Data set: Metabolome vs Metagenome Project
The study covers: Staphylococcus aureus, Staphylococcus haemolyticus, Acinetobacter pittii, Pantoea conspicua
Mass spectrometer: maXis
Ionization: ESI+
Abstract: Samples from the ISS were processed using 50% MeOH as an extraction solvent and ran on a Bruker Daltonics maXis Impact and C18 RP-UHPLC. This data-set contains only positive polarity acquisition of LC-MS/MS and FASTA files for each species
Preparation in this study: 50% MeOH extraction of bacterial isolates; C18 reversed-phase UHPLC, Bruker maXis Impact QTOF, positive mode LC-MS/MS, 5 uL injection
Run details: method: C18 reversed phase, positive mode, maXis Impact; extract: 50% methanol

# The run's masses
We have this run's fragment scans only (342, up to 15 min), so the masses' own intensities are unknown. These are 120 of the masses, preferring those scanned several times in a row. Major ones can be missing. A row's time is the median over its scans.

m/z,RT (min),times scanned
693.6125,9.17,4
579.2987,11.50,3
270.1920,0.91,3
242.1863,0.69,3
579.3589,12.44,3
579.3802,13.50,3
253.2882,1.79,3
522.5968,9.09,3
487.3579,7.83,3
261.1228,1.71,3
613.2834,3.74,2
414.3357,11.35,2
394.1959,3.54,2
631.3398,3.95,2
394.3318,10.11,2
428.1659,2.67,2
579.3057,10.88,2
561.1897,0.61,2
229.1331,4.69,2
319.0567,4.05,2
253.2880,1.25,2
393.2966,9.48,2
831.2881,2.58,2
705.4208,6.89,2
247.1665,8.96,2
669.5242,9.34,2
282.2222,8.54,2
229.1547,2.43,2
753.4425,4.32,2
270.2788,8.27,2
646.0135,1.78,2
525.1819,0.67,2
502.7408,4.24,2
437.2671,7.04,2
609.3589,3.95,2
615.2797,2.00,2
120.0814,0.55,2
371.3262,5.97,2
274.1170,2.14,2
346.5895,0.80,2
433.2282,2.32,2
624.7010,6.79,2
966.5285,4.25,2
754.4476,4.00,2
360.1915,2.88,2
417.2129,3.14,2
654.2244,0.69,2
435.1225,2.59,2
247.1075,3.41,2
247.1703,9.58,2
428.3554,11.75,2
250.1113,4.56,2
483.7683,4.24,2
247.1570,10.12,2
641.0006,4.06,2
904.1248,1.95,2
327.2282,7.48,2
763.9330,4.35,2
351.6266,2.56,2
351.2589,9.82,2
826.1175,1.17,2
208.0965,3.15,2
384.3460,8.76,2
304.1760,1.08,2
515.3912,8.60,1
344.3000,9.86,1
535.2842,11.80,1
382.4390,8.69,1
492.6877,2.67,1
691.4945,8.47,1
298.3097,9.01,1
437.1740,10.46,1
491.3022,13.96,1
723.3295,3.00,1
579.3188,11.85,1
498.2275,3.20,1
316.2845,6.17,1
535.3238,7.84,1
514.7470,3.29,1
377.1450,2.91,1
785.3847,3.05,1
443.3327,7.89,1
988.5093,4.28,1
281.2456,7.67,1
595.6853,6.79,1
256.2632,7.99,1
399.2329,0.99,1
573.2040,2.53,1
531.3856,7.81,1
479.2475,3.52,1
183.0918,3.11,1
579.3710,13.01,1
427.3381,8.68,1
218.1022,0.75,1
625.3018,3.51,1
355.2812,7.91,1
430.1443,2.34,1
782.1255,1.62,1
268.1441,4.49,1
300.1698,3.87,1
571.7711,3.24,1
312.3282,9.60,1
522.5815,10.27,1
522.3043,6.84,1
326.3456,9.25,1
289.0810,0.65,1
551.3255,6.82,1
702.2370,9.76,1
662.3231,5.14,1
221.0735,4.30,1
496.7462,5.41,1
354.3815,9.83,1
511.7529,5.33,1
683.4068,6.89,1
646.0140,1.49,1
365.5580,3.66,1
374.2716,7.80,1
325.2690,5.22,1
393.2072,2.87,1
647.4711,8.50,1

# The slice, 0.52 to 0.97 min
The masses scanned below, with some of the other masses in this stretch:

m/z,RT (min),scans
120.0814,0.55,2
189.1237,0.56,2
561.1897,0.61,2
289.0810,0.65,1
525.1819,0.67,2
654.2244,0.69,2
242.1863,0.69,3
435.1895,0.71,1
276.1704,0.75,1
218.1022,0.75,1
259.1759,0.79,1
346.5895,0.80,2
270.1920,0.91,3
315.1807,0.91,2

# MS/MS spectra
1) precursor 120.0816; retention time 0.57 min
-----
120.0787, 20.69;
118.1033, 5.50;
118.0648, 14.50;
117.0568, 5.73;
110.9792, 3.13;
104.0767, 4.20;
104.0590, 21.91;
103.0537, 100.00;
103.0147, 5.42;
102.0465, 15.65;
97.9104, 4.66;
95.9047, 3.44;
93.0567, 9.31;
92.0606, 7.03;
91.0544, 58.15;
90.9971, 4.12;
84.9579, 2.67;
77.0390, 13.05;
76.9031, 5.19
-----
Composition C8H10N+; not identified further.
Fragment ions:
103.0537 C8H7+ loss of NH3
102.0465 C8H6+•
91.0544 C7H7+ loss of CH3N
77.0390 C6H5+ loss of C2H5N

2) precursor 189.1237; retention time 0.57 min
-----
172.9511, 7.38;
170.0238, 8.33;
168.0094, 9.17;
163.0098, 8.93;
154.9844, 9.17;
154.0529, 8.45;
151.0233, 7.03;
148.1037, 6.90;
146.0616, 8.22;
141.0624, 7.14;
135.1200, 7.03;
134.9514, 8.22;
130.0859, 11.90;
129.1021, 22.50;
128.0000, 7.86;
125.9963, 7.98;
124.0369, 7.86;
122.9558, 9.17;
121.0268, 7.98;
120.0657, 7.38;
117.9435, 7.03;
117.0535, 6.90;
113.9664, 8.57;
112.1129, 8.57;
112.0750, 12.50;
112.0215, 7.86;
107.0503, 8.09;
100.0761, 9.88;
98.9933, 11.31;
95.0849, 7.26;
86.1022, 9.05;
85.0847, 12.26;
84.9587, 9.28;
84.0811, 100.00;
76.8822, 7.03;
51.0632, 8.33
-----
[M+H]+ of C8H16N2O3; best candidate, uncertain: N-alpha-acetyllysine, CC(=O)NC(CCCCN)C(=O)O.
Candidates for C8H16N2O3 [M+H]+, with the chance of each:
N-alpha-acetyllysine, CC(=O)NC(CCCCN)C(=O)O, p=0.58
other, p=0.42
Fragment ions:
130.0859 C6H12NO2+ loss of C2H5NO
129.1021 C6H13N2O+ loss of C2H4O2
120.0657 C4H10NO3+ loss of C4H7N
117.0535 C5H9O3+ loss of C3H8N2
112.1129 C7H14N+ loss of CH3NO3
112.0750 C6H10NO+ loss of C2H7NO2
100.0761 C5H10NO+ loss of C3H7NO2
95.0849 C7H11+ loss of CH6N2O3
84.0811 C5H10N+

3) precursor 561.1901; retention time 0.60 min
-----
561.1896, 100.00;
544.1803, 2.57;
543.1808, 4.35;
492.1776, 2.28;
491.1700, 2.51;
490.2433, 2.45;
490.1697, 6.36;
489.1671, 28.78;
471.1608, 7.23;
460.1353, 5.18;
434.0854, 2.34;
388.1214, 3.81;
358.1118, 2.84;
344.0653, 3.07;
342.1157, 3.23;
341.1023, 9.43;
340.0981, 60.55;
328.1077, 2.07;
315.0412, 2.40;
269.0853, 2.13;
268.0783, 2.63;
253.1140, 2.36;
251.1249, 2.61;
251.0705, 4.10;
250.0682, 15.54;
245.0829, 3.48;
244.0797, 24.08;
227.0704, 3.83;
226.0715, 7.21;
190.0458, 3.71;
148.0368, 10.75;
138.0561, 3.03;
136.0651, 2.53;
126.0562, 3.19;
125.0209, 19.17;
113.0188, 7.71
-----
C21H34N2NaO14+; most likely C21H34N2O14 as [M+Na]+. No structure assigned.
Candidates for C21H34N2O14 [M+Na]+, with the chance of each:
CC(=O)NC1C(O)OC(CO)C(OC2OC(COC(C)=O)C(O)C(OC(C)C(=O)O)C2NC(C)=O)C1O (in silico), p=0.13
(NAG)(DAM)-None, CC(=O)NC1C(OC2C(COC(C)=O)OC(O)C(NC(C)=O)C2OC(C)C(=O)O)OC(CO)C(O)C1O, p=0.12
(DAG)(NAM)-None, CC(=O)NC1C(OC2C(CO)OC(O)C(NC(C)=O)C2OC(C)C(=O)O)OC(COC(C)=O)C(O)C1O, p=0.04
other, p=0.71
Fragment ions:
561.1896 C21H34N2NaO14+ precursor
543.1808 C21H32N2NaO13+ loss of H2O
489.1671 C18H30N2NaO12+ loss of C3H4O2
342.1157 C13H21NNaO8+
340.0981 C13H19NNaO8+
268.0783 C10H15NNaO6+
250.0682 C10H13NNaO5+
244.0797 C8H15NNaO6+
227.0704 C14H11O3+
226.0715 C10H12NO5+
148.0368 C6H7NNaO2+
125.0209 C4H6NaO3+

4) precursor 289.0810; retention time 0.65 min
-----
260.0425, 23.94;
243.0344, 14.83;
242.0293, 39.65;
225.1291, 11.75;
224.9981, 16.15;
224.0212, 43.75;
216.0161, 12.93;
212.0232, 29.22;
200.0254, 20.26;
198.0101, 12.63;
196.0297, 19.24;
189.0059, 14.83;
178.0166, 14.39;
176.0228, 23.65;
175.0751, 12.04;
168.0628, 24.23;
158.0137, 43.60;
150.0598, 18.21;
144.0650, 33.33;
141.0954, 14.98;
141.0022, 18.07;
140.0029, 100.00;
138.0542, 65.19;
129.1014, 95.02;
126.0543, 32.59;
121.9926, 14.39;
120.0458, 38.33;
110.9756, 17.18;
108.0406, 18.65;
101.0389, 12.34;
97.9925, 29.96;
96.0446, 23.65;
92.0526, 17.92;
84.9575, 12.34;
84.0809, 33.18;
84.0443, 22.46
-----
By mass alone: 101.0389 C8H5+, 96.0446 C5H6NO+, 84.0809 C5H10N+, 84.0443 C4H6NO+.

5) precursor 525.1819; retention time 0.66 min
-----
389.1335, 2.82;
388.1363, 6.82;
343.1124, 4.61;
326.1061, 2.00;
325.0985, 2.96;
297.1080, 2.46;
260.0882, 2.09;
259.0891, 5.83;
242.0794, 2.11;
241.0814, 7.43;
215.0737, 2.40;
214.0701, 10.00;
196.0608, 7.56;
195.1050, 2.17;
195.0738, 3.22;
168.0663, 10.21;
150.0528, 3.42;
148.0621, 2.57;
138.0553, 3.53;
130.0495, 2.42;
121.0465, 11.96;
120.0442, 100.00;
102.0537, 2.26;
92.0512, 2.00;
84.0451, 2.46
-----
[M+H]+ of C22H28N4O11; best candidate, uncertain: Nc1ccc(C(=O)NC(CCC(=O)NC(CCC(=O)NC(CCC(=O)O)C(=O)O)C(=O)O)C(=O)O)cc1.
Candidates for C22H28N4O11 [M+H]+, with the chance of each:
Nc1ccc(C(=O)NC(CCC(=O)NC(CCC(=O)NC(CCC(=O)O)C(=O)O)C(=O)O)C(=O)O)cc1, p=0.66
other, p=0.34
Fragment ions:
343.1124 C14H19N2O8+
259.0891 C5H15N4O8+
241.0814 C10H13N2O5+
214.0701 C9H12NO5+
196.0608 C9H10NO4+
168.0663 C8H10NO3+
120.0442 C7H6NO+

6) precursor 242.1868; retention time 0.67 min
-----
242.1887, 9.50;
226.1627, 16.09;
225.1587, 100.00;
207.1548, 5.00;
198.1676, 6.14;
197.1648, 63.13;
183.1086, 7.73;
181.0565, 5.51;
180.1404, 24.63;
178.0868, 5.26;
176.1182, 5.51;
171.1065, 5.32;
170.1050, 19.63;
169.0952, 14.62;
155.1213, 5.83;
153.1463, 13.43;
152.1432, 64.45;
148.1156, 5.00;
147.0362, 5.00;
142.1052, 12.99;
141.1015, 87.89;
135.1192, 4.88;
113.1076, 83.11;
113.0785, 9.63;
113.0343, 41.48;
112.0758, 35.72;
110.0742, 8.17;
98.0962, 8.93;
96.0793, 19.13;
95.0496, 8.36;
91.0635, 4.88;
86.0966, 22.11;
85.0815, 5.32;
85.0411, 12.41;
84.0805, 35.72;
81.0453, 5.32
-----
C12H24N3O2+; most likely C12H23N3O2 as [M+H]+. No structure assigned.
Candidates for C12H23N3O2 [M+H]+, with the chance of each:
3-(4-aminobutyl)-6-(2-methylpropyl)piperazine-2,5-dione, CC(C)CC1NC(=O)C(CCCCN)NC1=O, p=0.25
3-(4-aminobutyl)-6-[(2S)-butan-2-yl]piperazine-2,5-dione, CCC(C)C1NC(=O)C(CCCCN)NC1=O (in silico), p=0.06
other, p=0.69
Fragment ions:
242.1887 C12H24N3O2+ precursor
225.1587 C12H21N2O2+ loss of NH3
197.1648 C11H21N2O+ loss of CH3NO
176.1182 C10H14N3+
152.1432 C10H18N+ loss of C2H6N2O2
141.1015 C7H13N2O+
113.1076 C6H13N2+
113.0343 C4H5N2O2+
112.0758 C6H10NO+
98.0962 C6H12N+
95.0496 C6H7O+
86.0966 C5H12N+
84.0805 C5H10N+
81.0453 C4H5N2+

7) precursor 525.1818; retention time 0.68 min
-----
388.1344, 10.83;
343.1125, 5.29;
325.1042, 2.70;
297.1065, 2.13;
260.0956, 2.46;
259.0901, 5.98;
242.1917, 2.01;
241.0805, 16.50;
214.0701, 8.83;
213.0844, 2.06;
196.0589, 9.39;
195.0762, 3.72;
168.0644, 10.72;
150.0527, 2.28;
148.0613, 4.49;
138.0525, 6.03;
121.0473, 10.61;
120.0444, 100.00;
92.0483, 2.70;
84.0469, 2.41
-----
[M+H]+ of C22H28N4O11; best candidate, uncertain: Nc1ccc(C(=O)NC(CCC(=O)NC(CCC(=O)NC(CCC(=O)O)C(=O)O)C(=O)O)C(=O)O)cc1.
Candidates for C22H28N4O11 [M+H]+, with the chance of each:
Nc1ccc(C(=O)NC(CCC(=O)NC(CCC(=O)NC(CCC(=O)O)C(=O)O)C(=O)O)C(=O)O)cc1, p=0.67
other, p=0.33
Fragment ions:
388.1344 C15H22N3O9+
343.1125 C14H19N2O8+
241.0805 C10H13N2O5+
214.0701 C9H12NO5+
168.0644 C8H10NO3+
148.0613 C5H10NO4+
120.0444 C7H6NO+

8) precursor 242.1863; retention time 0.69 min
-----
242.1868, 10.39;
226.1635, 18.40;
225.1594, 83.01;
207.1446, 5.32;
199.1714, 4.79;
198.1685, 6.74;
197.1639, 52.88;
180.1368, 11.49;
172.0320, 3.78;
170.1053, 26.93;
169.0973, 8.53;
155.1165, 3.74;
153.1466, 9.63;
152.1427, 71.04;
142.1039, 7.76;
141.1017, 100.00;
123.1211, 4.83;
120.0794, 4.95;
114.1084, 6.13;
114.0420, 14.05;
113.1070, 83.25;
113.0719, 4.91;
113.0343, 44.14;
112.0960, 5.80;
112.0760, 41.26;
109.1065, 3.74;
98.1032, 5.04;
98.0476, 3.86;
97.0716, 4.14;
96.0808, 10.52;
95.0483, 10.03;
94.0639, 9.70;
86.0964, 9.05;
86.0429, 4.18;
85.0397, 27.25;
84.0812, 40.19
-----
C12H24N3O2+; most likely C12H23N3O2 as [M+H]+. No structure assigned.
Candidates for C12H23N3O2 [M+H]+, with the chance of each:
3-(4-aminobutyl)-6-(2-methylpropyl)piperazine-2,5-dione, CC(C)CC1NC(=O)C(CCCCN)NC1=O, p=0.25
3-(4-aminobutyl)-6-[(2S)-butan-2-yl]piperazine-2,5-dione, CCC(C)C1NC(=O)C(CCCCN)NC1=O (in silico), p=0.06
other, p=0.69
Fragment ions:
242.1868 C12H24N3O2+ precursor
225.1594 C12H21N2O2+ loss of NH3
197.1639 C11H21N2O+ loss of CH3NO
169.0973 C8H13N2O2+ loss of C4H11N
152.1427 C10H18N+ loss of C2H6N2O2
141.1017 C7H13N2O+
113.1070 C6H13N2+
113.0343 C4H5N2O2+
112.0760 C6H10NO+
96.0808 C6H10N+
95.0483 C6H7O+
86.0964 C5H12N+
85.0397 C3H5N2O+
84.0812 C5H10N+

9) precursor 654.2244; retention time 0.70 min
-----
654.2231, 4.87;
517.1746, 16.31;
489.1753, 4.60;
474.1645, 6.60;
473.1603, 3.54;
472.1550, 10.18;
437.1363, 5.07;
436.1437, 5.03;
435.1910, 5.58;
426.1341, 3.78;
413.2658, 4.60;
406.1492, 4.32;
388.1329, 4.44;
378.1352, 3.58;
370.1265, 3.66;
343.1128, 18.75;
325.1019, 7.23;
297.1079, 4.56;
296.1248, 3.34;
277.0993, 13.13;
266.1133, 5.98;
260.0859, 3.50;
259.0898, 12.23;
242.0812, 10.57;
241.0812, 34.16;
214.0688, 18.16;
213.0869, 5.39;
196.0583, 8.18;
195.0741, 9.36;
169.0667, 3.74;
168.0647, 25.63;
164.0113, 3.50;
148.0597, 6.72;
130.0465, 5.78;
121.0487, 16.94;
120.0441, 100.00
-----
C27H36N5O14+; most likely C27H35N5O14 as [M+H]+. No structure assigned. Likely class: Carboxylic acids and derivatives.
Candidates for C27H35N5O14 [M+H]+, with the chance of each:
Nc1ccc(C(=O)NC(CCC(=O)NC(CCC(=O)NC(CCC(=O)NC(CCC(=O)O)C(=O)O)C(=O)O)C(=O)O)C(=O)O)cc1 (in silico), p=0.22
other, p=0.78
Fragment ions:
654.2231 C27H36N5O14+ precursor
517.1746 C20H29N4O12+
472.1550 C19H26N3O11+
437.1363 C11H25N4O14+
406.1492 C20H24NO8+
297.1079 C13H17N2O6+
266.1133 C12H16N3O4+
242.0812 C14H12NO3+
241.0812 C10H13N2O5+
213.0869 C9H13N2O4+
168.0647 C8H10NO3+
148.0597 C5H10NO4+
120.0441 C7H6NO+

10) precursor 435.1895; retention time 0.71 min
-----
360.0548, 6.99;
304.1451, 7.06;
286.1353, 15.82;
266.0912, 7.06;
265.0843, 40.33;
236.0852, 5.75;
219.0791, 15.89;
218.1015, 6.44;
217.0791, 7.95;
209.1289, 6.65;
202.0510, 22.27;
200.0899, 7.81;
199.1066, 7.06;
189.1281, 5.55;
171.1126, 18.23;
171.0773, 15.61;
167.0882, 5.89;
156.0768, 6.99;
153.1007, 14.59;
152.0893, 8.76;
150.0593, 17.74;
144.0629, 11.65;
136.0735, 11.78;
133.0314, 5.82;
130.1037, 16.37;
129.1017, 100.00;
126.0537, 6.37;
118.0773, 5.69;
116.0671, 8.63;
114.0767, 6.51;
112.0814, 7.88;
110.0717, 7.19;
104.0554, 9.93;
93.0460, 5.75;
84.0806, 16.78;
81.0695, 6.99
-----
By mass alone: 84.0806 C5H10N+, 81.0695 C6H9+.

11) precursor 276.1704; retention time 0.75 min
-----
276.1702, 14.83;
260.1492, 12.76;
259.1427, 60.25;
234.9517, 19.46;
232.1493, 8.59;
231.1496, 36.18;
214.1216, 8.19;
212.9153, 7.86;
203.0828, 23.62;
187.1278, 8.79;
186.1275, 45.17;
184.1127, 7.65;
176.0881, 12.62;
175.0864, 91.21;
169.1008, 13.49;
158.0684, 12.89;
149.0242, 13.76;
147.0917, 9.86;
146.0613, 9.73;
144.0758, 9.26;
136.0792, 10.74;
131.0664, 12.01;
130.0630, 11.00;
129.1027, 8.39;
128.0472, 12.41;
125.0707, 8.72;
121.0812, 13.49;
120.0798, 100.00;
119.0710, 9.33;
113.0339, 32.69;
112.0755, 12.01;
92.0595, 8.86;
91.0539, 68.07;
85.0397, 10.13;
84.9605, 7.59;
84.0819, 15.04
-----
Composition C15H22N3O2+; not identified further. Likely class: Carboxylic acids and derivatives.
Candidates for C15H21N3O2 [M+H]+, with the chance of each:
3-(4-aminobutyl)-6-benzylpiperazine-2,5-dione, NCCCCC1NC(=O)C(Cc2ccccc2)NC1=O, p=0.41
other, p=0.59
Fragment ions:
276.1702 C15H22N3O2+ precursor
259.1427 C15H19N2O2+ loss of NH3
231.1496 C14H19N2O+ loss of CH3NO
214.1216 C14H16NO+ loss of CH6N2O
186.1275 C13H16N+ loss of C2H6N2O2
184.1127 C13H14N+ loss of C2H8N2O2
175.0864 C10H11N2O+
169.1008 C13H13+
147.0917 C9H11N2+
144.0758 C5H10N3O2+
129.1027 C6H13N2O+
125.0707 C6H9N2O+
120.0798 C8H10N+
113.0339 C4H5N2O2+
112.0755 C6H10NO+
91.0539 C7H7+
85.0397 C3H5N2O+

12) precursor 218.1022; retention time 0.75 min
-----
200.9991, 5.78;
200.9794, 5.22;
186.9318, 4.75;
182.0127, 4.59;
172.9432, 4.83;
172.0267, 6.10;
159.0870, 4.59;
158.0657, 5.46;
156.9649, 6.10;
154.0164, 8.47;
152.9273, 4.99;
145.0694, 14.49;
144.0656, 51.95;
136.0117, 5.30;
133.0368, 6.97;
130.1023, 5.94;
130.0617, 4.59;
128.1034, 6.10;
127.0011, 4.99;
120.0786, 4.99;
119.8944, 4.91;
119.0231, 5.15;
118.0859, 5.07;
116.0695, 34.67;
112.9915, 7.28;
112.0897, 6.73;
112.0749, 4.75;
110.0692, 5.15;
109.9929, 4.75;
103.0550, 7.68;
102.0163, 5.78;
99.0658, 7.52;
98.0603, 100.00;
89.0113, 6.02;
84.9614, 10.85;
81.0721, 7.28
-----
C9H16NO5+; most likely C9H15NO5 as [M+H]+. No structure assigned.
Candidates for C9H15NO5 [M+H]+, with the chance of each:
2-(propanoylamino)hexanedioic acid, CCC(=O)NC(CCCC(=O)O)C(=O)O (in silico), p=0.13
other, p=0.87
Fragment ions:
144.0656 C6H10NO3+ loss of C3H6O2
118.0859 C5H12NO2+
116.0695 C5H10NO2+
112.0749 C6H10NO+
103.0550 C8H7+
98.0603 C5H8NO+

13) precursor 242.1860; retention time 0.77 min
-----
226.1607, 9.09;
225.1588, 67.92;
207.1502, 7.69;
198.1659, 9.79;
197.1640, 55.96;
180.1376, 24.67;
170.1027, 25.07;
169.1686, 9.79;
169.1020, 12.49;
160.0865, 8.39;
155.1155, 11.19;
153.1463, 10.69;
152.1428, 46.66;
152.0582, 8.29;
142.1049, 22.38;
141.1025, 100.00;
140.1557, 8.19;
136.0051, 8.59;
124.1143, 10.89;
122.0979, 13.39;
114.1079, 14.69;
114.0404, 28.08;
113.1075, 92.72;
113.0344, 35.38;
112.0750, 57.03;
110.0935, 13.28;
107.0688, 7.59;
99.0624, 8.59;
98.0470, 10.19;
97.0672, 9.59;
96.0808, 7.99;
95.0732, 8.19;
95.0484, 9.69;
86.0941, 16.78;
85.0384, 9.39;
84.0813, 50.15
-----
C12H24N3O2+; most likely C12H23N3O2 as [M+H]+. No structure assigned.
Candidates for C12H23N3O2 [M+H]+, with the chance of each:
3-(4-aminobutyl)-6-(2-methylpropyl)piperazine-2,5-dione, CC(C)CC1NC(=O)C(CCCCN)NC1=O, p=0.27
3-(4-aminobutyl)-6-[(2S)-butan-2-yl]piperazine-2,5-dione, CCC(C)C1NC(=O)C(CCCCN)NC1=O (in silico), p=0.08
other, p=0.65
Fragment ions:
225.1588 C12H21N2O2+ loss of NH3
207.1502 C12H19N2O+ loss of H2O + NH3
197.1640 C11H21N2O+ loss of CH3NO
180.1376 C11H18NO+ loss of CH6N2O
152.1428 C10H18N+ loss of C2H6N2O2
141.1025 C7H13N2O+
113.1075 C6H13N2+
113.0344 C4H5N2O2+
112.0750 C6H10NO+
96.0808 C6H10N+
95.0484 C6H7O+
84.0813 C5H10N+

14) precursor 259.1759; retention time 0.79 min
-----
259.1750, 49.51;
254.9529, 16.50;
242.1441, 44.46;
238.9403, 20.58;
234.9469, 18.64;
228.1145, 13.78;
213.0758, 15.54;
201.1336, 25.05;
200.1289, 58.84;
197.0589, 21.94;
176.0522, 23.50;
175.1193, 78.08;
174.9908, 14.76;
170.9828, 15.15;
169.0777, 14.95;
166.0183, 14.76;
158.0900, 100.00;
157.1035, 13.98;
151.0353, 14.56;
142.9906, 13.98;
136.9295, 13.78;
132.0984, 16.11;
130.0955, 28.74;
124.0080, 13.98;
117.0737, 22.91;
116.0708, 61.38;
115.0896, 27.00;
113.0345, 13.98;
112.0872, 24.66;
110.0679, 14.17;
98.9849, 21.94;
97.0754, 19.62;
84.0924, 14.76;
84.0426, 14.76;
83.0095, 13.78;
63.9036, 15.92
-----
C11H23N4O3+; most likely C11H22N4O3 as [M+H]+. No structure assigned. Much of the strong signal is not assigned to this ion.

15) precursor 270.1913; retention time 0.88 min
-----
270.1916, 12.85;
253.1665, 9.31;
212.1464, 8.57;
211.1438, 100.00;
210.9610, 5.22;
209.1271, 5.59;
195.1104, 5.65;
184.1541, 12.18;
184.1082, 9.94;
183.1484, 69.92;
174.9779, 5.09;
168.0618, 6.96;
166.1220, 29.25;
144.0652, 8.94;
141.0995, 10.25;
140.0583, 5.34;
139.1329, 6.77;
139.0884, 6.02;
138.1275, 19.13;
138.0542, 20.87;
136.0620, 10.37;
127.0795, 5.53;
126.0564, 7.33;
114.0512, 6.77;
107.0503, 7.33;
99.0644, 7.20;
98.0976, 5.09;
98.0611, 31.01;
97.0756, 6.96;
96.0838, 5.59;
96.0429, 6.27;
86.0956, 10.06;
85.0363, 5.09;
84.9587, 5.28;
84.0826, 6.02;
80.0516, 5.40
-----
[M+H]+ of C12H23N5O2; a weak lead is cyclo(L-Leu-Arg), CC(C)CC1NC(=O)C(CCCNC(=N)N)NC1=O or something close to it. Likely class: Carboxylic acids and derivatives. This scan alone may not settle the call.
Candidates for C12H23N5O2 [M+H]+, with the chance of each:
cyclo(L-Leu-Arg), CC(C)CC1NC(=O)C(CCCNC(=N)N)NC1=O, p=0.39
CCC(C)C1NC(=O)C(CCCNC(=N)N)NC1=O (in silico), p=0.06
other, p=0.55
Fragment ions:
270.1916 C12H24N5O2+ precursor
253.1665 C12H21N4O2+ loss of NH3
211.1438 C11H19N2O2+ loss of CH5N3
184.1082 C8H14N3O2+ loss of C4H10N2
183.1484 C10H19N2O+ loss of C2H5N3O
166.1220 C10H16NO+
138.1275 C9H16N+
138.0542 C7H8NO2+
136.0620 C5H6N5+
97.0756 C5H9N2+
86.0956 C5H12N+

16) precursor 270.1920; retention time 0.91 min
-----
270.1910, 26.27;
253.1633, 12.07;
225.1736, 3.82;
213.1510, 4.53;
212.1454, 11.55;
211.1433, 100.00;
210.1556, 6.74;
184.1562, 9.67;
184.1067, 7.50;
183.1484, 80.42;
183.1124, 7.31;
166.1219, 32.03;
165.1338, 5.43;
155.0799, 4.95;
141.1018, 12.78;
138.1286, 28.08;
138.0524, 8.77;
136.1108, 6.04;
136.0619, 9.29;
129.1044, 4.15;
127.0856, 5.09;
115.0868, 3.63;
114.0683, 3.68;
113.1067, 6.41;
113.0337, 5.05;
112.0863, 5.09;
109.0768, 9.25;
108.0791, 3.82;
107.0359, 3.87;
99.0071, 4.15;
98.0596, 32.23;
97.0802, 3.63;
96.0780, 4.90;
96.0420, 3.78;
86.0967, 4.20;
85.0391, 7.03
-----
[M+H]+ of C12H23N5O2; a weak lead is cyclo(L-Leu-Arg), CC(C)CC1NC(=O)C(CCCNC(=N)N)NC1=O or something close to it.
Candidates for C12H23N5O2 [M+H]+, with the chance of each:
cyclo(L-Leu-Arg), CC(C)CC1NC(=O)C(CCCNC(=N)N)NC1=O, p=0.44
CCC(C)C1NC(=O)C(CCCNC(=N)N)NC1=O (in silico), p=0.07
other, p=0.49
Fragment ions:
270.1910 C12H24N5O2+ precursor
211.1433 C11H19N2O2+ loss of CH5N3
184.1562 C8H18N5+ loss of C4H6O2
184.1067 C8H14N3O2+ loss of C4H10N2
183.1484 C10H19N2O+ loss of C2H5N3O
183.1124 C9H15N2O2+ loss of C3H9N3
166.1219 C10H16NO+
165.1338 C5H17N4O2+
141.1018 C7H13N2O+
136.0619 C5H6N5+
127.0856 C6H11N2O+
113.1067 C6H13N2+
113.0337 C4H5N2O2+
112.0863 C5H10N3+
109.0768 C6H9N2+
98.0596 C5H8NO+
86.0967 C5H12N+
85.0391 C3H5N2O+

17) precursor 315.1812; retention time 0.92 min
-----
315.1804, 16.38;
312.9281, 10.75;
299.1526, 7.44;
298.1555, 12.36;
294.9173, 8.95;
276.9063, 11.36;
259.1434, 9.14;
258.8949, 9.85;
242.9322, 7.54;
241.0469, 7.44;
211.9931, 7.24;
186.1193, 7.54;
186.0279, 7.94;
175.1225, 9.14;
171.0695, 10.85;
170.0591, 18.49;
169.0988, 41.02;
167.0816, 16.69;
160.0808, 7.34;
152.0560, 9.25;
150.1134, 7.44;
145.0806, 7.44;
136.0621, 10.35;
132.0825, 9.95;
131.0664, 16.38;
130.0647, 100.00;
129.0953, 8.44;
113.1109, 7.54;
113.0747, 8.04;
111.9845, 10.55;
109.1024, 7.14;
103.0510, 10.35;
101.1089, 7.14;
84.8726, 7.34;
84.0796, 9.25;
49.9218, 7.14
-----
Ion formula probably C17H23N4O2+.
Fragment ions:
315.1804 C17H23N4O2+ precursor
298.1555 C17H20N3O2+ loss of NH3
259.1434 C15H19N2O2+ loss of C2H4N2
175.1225 C11H15N2+
170.0591 C11H8NO+
167.0816 C8H11N2O2+
136.0621 C7H8N2O+•
130.0647 C9H8N+
103.0510 C3H7N2O2+

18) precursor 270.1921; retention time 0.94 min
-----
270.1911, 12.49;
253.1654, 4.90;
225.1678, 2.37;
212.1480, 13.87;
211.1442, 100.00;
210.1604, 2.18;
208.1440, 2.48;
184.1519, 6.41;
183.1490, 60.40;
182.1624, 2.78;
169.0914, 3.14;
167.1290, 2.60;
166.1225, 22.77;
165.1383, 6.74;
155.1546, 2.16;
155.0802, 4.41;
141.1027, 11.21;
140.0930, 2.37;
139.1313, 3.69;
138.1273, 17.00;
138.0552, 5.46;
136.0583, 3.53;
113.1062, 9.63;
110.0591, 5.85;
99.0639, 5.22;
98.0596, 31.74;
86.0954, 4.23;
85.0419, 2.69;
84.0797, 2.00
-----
C12H24N5O2+; most likely C12H23N5O2 as [M+H]+. No structure assigned.
Candidates for C12H23N5O2 [M+H]+, with the chance of each:
cyclo(L-Leu-Arg), CC(C)CC1NC(=O)C(CCCNC(=N)N)NC1=O, p=0.44
CCC(C)C1NC(=O)C(CCCNC(=N)N)NC1=O (in silico), p=0.07
other, p=0.49
Fragment ions:
270.1911 C12H24N5O2+ precursor
253.1654 C12H21N4O2+ loss of NH3
211.1442 C11H19N2O2+ loss of CH5N3
183.1490 C10H19N2O+ loss of C2H5N3O
166.1225 C10H16NO+
165.1383 C10H17N2+
141.1027 C7H13N2O+
138.1273 C9H16N+
138.0552 C7H8NO2+
113.1062 C6H13N2+
110.0591 C6H8NO+
98.0596 C5H8NO+
86.0954 C5H12N+

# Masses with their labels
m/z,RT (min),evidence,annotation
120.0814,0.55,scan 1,C8H10N+
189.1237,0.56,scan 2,"tentatively N-alpha-acetyllysine, C8H16N2O3 [M+H]+"
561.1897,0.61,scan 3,probably C21H34N2O14 [M+Na]+
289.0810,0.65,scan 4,not assigned
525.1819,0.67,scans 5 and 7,"tentatively Nc1ccc(C(=O)NC(CCC(=O)NC(CCC(=O)NC(CCC(=O)O)C(=O)O)C(=O)O)C(=O)O)cc1, C22H28N4O11 [M+H]+"
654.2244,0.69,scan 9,probably C27H35N5O14 [M+H]+
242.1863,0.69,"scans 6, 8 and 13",probably C12H23N3O2 [M+H]+
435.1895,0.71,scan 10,not assigned
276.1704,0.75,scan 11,C15H22N3O2+
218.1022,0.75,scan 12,probably C9H15NO5 [M+H]+
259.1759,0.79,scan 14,probably C11H22N4O3 [M+H]+ (the spectrum may be mixed)
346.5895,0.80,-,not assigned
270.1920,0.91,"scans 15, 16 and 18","tentatively cyclo(L-Leu-Arg) or an isomer, C12H23N5O2 [M+H]+"
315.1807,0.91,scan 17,tentatively C17H23N4O2+